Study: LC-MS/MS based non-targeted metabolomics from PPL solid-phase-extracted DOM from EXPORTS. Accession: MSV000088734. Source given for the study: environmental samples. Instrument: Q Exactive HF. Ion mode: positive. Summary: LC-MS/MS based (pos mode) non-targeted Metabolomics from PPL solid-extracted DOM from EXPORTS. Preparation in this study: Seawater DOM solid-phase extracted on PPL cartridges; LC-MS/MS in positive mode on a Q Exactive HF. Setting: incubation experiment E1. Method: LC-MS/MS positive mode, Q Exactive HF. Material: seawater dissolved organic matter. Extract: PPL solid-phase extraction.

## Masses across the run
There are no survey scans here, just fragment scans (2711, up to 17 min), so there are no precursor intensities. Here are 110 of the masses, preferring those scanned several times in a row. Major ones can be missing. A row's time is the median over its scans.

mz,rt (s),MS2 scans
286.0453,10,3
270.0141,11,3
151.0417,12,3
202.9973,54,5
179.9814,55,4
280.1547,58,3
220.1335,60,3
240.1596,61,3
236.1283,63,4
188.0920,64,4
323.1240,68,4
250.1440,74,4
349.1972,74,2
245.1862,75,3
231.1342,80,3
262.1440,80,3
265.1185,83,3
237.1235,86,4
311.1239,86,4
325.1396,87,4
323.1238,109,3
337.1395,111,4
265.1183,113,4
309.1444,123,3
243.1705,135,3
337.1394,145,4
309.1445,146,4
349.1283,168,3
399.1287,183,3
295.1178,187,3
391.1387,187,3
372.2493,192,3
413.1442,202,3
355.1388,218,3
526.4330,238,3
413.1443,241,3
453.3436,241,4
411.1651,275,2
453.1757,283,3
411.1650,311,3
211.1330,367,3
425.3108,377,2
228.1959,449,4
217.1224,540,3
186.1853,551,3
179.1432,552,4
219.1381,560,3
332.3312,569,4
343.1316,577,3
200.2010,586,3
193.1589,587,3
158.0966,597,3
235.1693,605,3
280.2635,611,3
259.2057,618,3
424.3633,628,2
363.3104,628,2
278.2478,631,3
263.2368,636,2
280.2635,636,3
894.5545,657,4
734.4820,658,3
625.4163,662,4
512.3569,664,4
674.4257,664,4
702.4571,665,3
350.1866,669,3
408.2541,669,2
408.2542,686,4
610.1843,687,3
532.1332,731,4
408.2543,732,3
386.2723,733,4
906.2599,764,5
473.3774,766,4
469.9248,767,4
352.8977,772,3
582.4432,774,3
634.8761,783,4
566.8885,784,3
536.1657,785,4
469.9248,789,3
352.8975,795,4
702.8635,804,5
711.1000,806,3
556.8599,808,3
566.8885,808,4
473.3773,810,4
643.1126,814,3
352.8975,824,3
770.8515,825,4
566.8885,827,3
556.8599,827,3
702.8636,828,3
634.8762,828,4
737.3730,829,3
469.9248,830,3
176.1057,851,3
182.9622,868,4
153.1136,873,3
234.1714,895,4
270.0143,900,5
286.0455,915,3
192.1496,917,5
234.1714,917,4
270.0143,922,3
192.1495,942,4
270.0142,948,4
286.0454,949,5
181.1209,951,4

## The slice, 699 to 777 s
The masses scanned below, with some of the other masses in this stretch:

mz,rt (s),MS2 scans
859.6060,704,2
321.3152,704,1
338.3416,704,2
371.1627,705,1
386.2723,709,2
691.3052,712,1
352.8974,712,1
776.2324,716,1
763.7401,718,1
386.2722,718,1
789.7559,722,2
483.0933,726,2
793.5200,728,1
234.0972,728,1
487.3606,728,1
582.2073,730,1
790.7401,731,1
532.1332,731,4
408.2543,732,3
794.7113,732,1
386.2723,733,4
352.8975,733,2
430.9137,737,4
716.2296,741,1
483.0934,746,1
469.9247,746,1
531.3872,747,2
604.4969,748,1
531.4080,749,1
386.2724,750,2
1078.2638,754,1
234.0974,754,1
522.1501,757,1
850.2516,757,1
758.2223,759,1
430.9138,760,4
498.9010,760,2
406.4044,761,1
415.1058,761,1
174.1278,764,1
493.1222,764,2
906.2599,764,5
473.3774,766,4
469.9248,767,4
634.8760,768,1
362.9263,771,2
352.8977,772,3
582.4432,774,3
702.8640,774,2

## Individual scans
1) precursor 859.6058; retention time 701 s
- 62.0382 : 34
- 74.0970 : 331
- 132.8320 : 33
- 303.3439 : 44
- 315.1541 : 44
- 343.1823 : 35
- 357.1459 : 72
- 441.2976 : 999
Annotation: The ion is C52H84NaO8+. Class: Benzene and substituted derivatives.
Peak assignments:
441.2976 = C26H42NaO4+

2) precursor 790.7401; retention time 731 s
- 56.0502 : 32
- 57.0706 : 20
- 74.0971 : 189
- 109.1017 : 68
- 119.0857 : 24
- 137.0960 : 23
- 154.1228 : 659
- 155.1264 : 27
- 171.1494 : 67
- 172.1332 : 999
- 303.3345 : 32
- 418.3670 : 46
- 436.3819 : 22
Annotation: Small ions: 171.1494 C9H19N2O+, 154.1228 C9H16NO+, 109.1017 C8H13+, 74.0971 C4H12N+.

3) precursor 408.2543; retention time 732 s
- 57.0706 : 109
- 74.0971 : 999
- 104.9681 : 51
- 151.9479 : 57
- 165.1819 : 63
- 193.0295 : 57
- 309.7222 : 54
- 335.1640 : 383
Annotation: Small ions: 74.0971 C4H12N+, 57.0706 C4H9+.

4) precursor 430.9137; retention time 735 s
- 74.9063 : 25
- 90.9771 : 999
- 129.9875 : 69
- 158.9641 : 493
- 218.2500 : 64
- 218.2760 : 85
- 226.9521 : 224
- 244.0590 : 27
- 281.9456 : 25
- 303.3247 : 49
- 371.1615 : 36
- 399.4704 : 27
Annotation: Likely salt cluster ion.

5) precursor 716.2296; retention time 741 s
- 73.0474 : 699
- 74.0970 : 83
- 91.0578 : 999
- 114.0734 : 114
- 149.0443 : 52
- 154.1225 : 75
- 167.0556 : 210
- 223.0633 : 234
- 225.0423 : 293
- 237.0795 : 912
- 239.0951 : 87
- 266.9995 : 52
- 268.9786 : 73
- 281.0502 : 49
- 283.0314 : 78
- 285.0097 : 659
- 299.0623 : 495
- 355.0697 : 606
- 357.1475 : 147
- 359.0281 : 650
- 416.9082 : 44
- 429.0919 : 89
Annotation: Likely siloxane background ion.

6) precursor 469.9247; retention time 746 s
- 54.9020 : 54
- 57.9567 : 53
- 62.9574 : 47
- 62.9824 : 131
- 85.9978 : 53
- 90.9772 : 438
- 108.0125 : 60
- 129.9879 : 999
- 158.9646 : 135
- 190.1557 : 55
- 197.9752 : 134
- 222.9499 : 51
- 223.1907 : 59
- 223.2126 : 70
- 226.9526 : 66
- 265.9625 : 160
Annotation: Likely inorganic or metal-containing ion.

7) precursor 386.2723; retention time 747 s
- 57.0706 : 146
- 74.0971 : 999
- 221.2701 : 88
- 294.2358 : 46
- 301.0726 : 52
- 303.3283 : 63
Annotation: Formula candidates: C21H40NO3S+ 0.57. If right, neutral C21H39NO3S, [M+H]+. Under C21H40NO3S+: assigned ions: 74.0971 C4H12N+, 57.0706 C4H9+.

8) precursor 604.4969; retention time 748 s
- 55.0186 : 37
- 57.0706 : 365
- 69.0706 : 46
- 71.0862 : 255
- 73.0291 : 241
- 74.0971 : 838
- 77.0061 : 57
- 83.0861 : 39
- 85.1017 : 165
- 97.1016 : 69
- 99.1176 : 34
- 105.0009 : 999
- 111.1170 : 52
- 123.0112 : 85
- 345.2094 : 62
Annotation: Ion formula probably C34H70NO5S+.
Peak assignments:
57.0706 = C4H9+
69.0706 = C5H9+
71.0862 = C5H11+
73.0291 = C3H5O2+
77.0061 = C2H5OS+
85.1017 = C6H13+
97.1016 = C7H13+
105.0009 = C3H5O2S+
111.1170 = C8H15+
123.0112 = C3H7O3S+

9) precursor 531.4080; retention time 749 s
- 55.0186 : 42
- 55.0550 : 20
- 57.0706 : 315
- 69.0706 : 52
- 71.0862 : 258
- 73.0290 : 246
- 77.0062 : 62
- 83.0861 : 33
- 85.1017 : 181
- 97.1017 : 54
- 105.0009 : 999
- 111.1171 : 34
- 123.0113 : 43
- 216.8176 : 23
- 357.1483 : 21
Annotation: Likely CCCCCCCCCCCCOC(=O)CCSCCC(=O)OCCCCCCC(O)CCCCC or a close isomer (C30H58O5S, [M+H]+). Class: Carboxylic acids and derivatives.
Peak assignments:
55.0186 = C3H3O+
57.0706 = C4H9+
69.0706 = C5H9+
71.0862 = C5H11+
73.0290 = C3H5O2+
77.0062 = C2H5OS+
85.1017 = C6H13+
97.1017 = C7H13+
105.0009 = C3H5O2S+
123.0113 = C3H7O3S+

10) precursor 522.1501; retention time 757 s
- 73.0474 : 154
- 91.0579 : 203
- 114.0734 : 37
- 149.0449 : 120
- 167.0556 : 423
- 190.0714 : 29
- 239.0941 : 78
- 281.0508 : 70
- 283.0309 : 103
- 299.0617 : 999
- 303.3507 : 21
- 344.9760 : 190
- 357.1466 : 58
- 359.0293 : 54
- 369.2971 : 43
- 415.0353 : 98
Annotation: Likely siloxane background ion.

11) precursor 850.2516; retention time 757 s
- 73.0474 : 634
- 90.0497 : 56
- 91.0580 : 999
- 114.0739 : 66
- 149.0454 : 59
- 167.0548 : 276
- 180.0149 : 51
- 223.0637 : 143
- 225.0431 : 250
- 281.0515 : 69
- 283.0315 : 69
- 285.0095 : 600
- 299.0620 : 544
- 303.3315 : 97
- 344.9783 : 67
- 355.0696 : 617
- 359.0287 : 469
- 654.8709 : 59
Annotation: Likely siloxane background ion.

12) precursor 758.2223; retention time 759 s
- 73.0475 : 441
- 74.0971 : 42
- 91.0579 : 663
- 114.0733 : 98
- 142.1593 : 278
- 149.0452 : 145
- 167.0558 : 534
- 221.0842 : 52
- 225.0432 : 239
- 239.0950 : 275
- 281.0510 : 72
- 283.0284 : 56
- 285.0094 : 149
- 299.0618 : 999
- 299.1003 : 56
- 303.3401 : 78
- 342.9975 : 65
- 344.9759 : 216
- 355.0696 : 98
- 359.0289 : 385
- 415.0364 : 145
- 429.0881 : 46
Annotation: Likely siloxane background ion.

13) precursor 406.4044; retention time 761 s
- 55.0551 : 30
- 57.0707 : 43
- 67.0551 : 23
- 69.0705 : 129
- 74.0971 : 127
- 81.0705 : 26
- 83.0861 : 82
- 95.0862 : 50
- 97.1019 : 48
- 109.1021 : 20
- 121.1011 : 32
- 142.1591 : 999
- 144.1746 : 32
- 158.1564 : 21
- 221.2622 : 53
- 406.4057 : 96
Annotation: The ion is C27H52NO+.
Structure candidates for C27H51NO [M+H]+, most likely first:
N-nonyloctadeca-9,12-dienamide, CCCCCC=CCC=CCCCCCCCC(=O)NCCCCCCCCC, p=0.11
not listed, p=0.89
Peak assignments:
57.0707 = C4H9+
69.0705 = C5H9+
74.0971 = C4H12N+
83.0861 = C6H11+
95.0862 = C7H11+
97.1019 = C7H13+
142.1591 = C9H20N+
406.4057 = precursor

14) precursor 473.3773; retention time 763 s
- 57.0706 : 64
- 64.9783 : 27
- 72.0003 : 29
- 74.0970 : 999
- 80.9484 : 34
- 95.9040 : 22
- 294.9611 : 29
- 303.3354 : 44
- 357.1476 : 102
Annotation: Formula candidates: C26H53N2O3S+ 0.14. Small ions: 74.0970 C4H12N+.

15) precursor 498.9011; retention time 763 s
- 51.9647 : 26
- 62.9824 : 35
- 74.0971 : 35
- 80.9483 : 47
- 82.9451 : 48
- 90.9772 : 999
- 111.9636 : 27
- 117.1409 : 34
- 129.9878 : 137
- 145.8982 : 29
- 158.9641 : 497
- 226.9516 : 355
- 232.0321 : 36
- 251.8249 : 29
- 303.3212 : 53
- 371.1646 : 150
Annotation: Likely salt cluster ion.

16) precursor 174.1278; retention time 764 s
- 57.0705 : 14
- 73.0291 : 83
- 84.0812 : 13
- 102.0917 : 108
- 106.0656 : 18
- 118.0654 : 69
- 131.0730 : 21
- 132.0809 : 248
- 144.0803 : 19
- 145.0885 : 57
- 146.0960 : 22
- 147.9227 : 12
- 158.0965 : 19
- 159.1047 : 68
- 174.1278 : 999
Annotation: [M+H]+ of C12H15N, probably 2,2,4-Trimethyl-1,2-dihydroquinoline, CC1=CC(C)(C)Nc2ccccc21. Class: Quinolines and derivatives.
Structure candidates for C12H15N [M+H]+, most likely first:
2,2,4-Trimethyl-1,2-dihydroquinoline, CC1=CC(C)(C)Nc2ccccc21, p=0.76
not listed, p=0.24
Peak assignments:
57.0705 = C4H9+
84.0812 = C5H10N+
106.0656 = C7H8N+
118.0654 = C8H8N+
132.0809 = C9H10N+
144.0803 = C10H10N+
145.0885 = C10H11N+•
146.0960 = C10H12N+
158.0965 = C11H12N+
159.1047 = C11H13N+•
174.1278 = precursor

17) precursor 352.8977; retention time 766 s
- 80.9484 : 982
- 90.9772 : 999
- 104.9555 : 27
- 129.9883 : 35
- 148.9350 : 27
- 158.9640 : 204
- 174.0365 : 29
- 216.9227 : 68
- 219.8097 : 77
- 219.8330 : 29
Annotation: Likely inorganic or metal-containing ion.

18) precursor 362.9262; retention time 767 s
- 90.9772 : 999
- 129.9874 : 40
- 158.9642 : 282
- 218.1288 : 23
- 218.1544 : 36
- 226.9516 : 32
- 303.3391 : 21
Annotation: Likely salt cluster ion.

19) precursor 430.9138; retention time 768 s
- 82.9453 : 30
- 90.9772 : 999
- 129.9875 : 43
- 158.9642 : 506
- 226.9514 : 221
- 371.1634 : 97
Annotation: Likely salt cluster ion.

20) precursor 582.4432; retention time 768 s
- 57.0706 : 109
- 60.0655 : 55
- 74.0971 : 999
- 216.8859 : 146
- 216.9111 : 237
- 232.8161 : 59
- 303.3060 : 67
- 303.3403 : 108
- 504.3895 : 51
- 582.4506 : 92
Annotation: Small ions: 74.0971 C4H12N+, 57.0706 C4H9+.

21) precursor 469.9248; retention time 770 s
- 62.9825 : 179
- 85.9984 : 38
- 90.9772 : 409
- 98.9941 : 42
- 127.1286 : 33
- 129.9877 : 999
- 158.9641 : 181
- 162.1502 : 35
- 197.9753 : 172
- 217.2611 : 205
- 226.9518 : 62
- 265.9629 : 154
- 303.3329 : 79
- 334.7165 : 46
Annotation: Likely inorganic or metal-containing ion.

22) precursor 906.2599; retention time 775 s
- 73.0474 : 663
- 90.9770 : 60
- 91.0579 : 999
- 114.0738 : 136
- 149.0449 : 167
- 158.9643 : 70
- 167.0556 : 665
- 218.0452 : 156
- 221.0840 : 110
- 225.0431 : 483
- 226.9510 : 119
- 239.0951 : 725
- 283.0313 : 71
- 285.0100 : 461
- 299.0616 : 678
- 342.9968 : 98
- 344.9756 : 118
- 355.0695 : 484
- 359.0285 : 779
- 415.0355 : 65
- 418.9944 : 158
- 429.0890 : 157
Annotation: Likely siloxane background ion.

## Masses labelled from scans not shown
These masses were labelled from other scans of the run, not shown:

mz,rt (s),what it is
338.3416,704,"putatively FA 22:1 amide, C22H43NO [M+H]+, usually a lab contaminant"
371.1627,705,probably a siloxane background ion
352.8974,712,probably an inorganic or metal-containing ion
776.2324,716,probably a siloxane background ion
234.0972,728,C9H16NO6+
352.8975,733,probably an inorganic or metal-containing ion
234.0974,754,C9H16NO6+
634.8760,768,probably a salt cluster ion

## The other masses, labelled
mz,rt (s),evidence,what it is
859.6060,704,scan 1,C52H84NaO8+
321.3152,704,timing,"probably [M+H-NH3]+ of the molecule that gives 338.3416 (putatively FA 22:1 amide), usually a lab contaminant"
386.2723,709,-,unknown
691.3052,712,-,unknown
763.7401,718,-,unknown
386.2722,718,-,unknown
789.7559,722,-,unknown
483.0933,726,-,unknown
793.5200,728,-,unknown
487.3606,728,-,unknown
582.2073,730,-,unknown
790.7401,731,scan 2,unknown
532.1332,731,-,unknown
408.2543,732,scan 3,unknown
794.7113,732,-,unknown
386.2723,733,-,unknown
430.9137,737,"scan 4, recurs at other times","probably a salt cluster ion (perhaps background, or a peak's tail)"
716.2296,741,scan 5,probably a siloxane background ion
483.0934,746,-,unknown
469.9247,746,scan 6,probably an inorganic or metal-containing ion
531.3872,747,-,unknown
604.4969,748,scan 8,tentatively C34H70NO5S+
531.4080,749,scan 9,"likely CCCCCCCCCCCCOC(=O)CCSCCC(=O)OCCCCCCC(O)CCCCC or an isomer, C30H58O5S [M+H]+, usually a lab contaminant"
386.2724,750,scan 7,unknown
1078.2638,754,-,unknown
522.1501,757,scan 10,probably a siloxane background ion
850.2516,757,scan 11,probably a siloxane background ion
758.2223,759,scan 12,probably a siloxane background ion
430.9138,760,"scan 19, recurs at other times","probably a salt cluster ion (perhaps background, or a peak's tail)"
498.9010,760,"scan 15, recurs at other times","probably a salt cluster ion (perhaps background, or a peak's tail)"
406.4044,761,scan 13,C27H52NO+
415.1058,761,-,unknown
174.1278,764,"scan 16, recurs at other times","likely 2,2,4-Trimethyl-1,2-dihydroquinoline, C12H15N [M+H]+, usually a lab contaminant (perhaps background, or a peak's tail)"
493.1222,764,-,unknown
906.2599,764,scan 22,probably a siloxane background ion
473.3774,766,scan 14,unknown
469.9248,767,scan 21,probably an inorganic or metal-containing ion
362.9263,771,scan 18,probably a salt cluster ion
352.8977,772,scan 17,probably an inorganic or metal-containing ion
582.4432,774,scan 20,unknown
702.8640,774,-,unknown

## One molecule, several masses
- At 704 s, 2 masses probably come from one molecule, putatively FA 22:1 amide (C22H43NO), usually a lab contaminant: 338.3416 [M+H]+ and 321.3152 [M+H-NH3]+.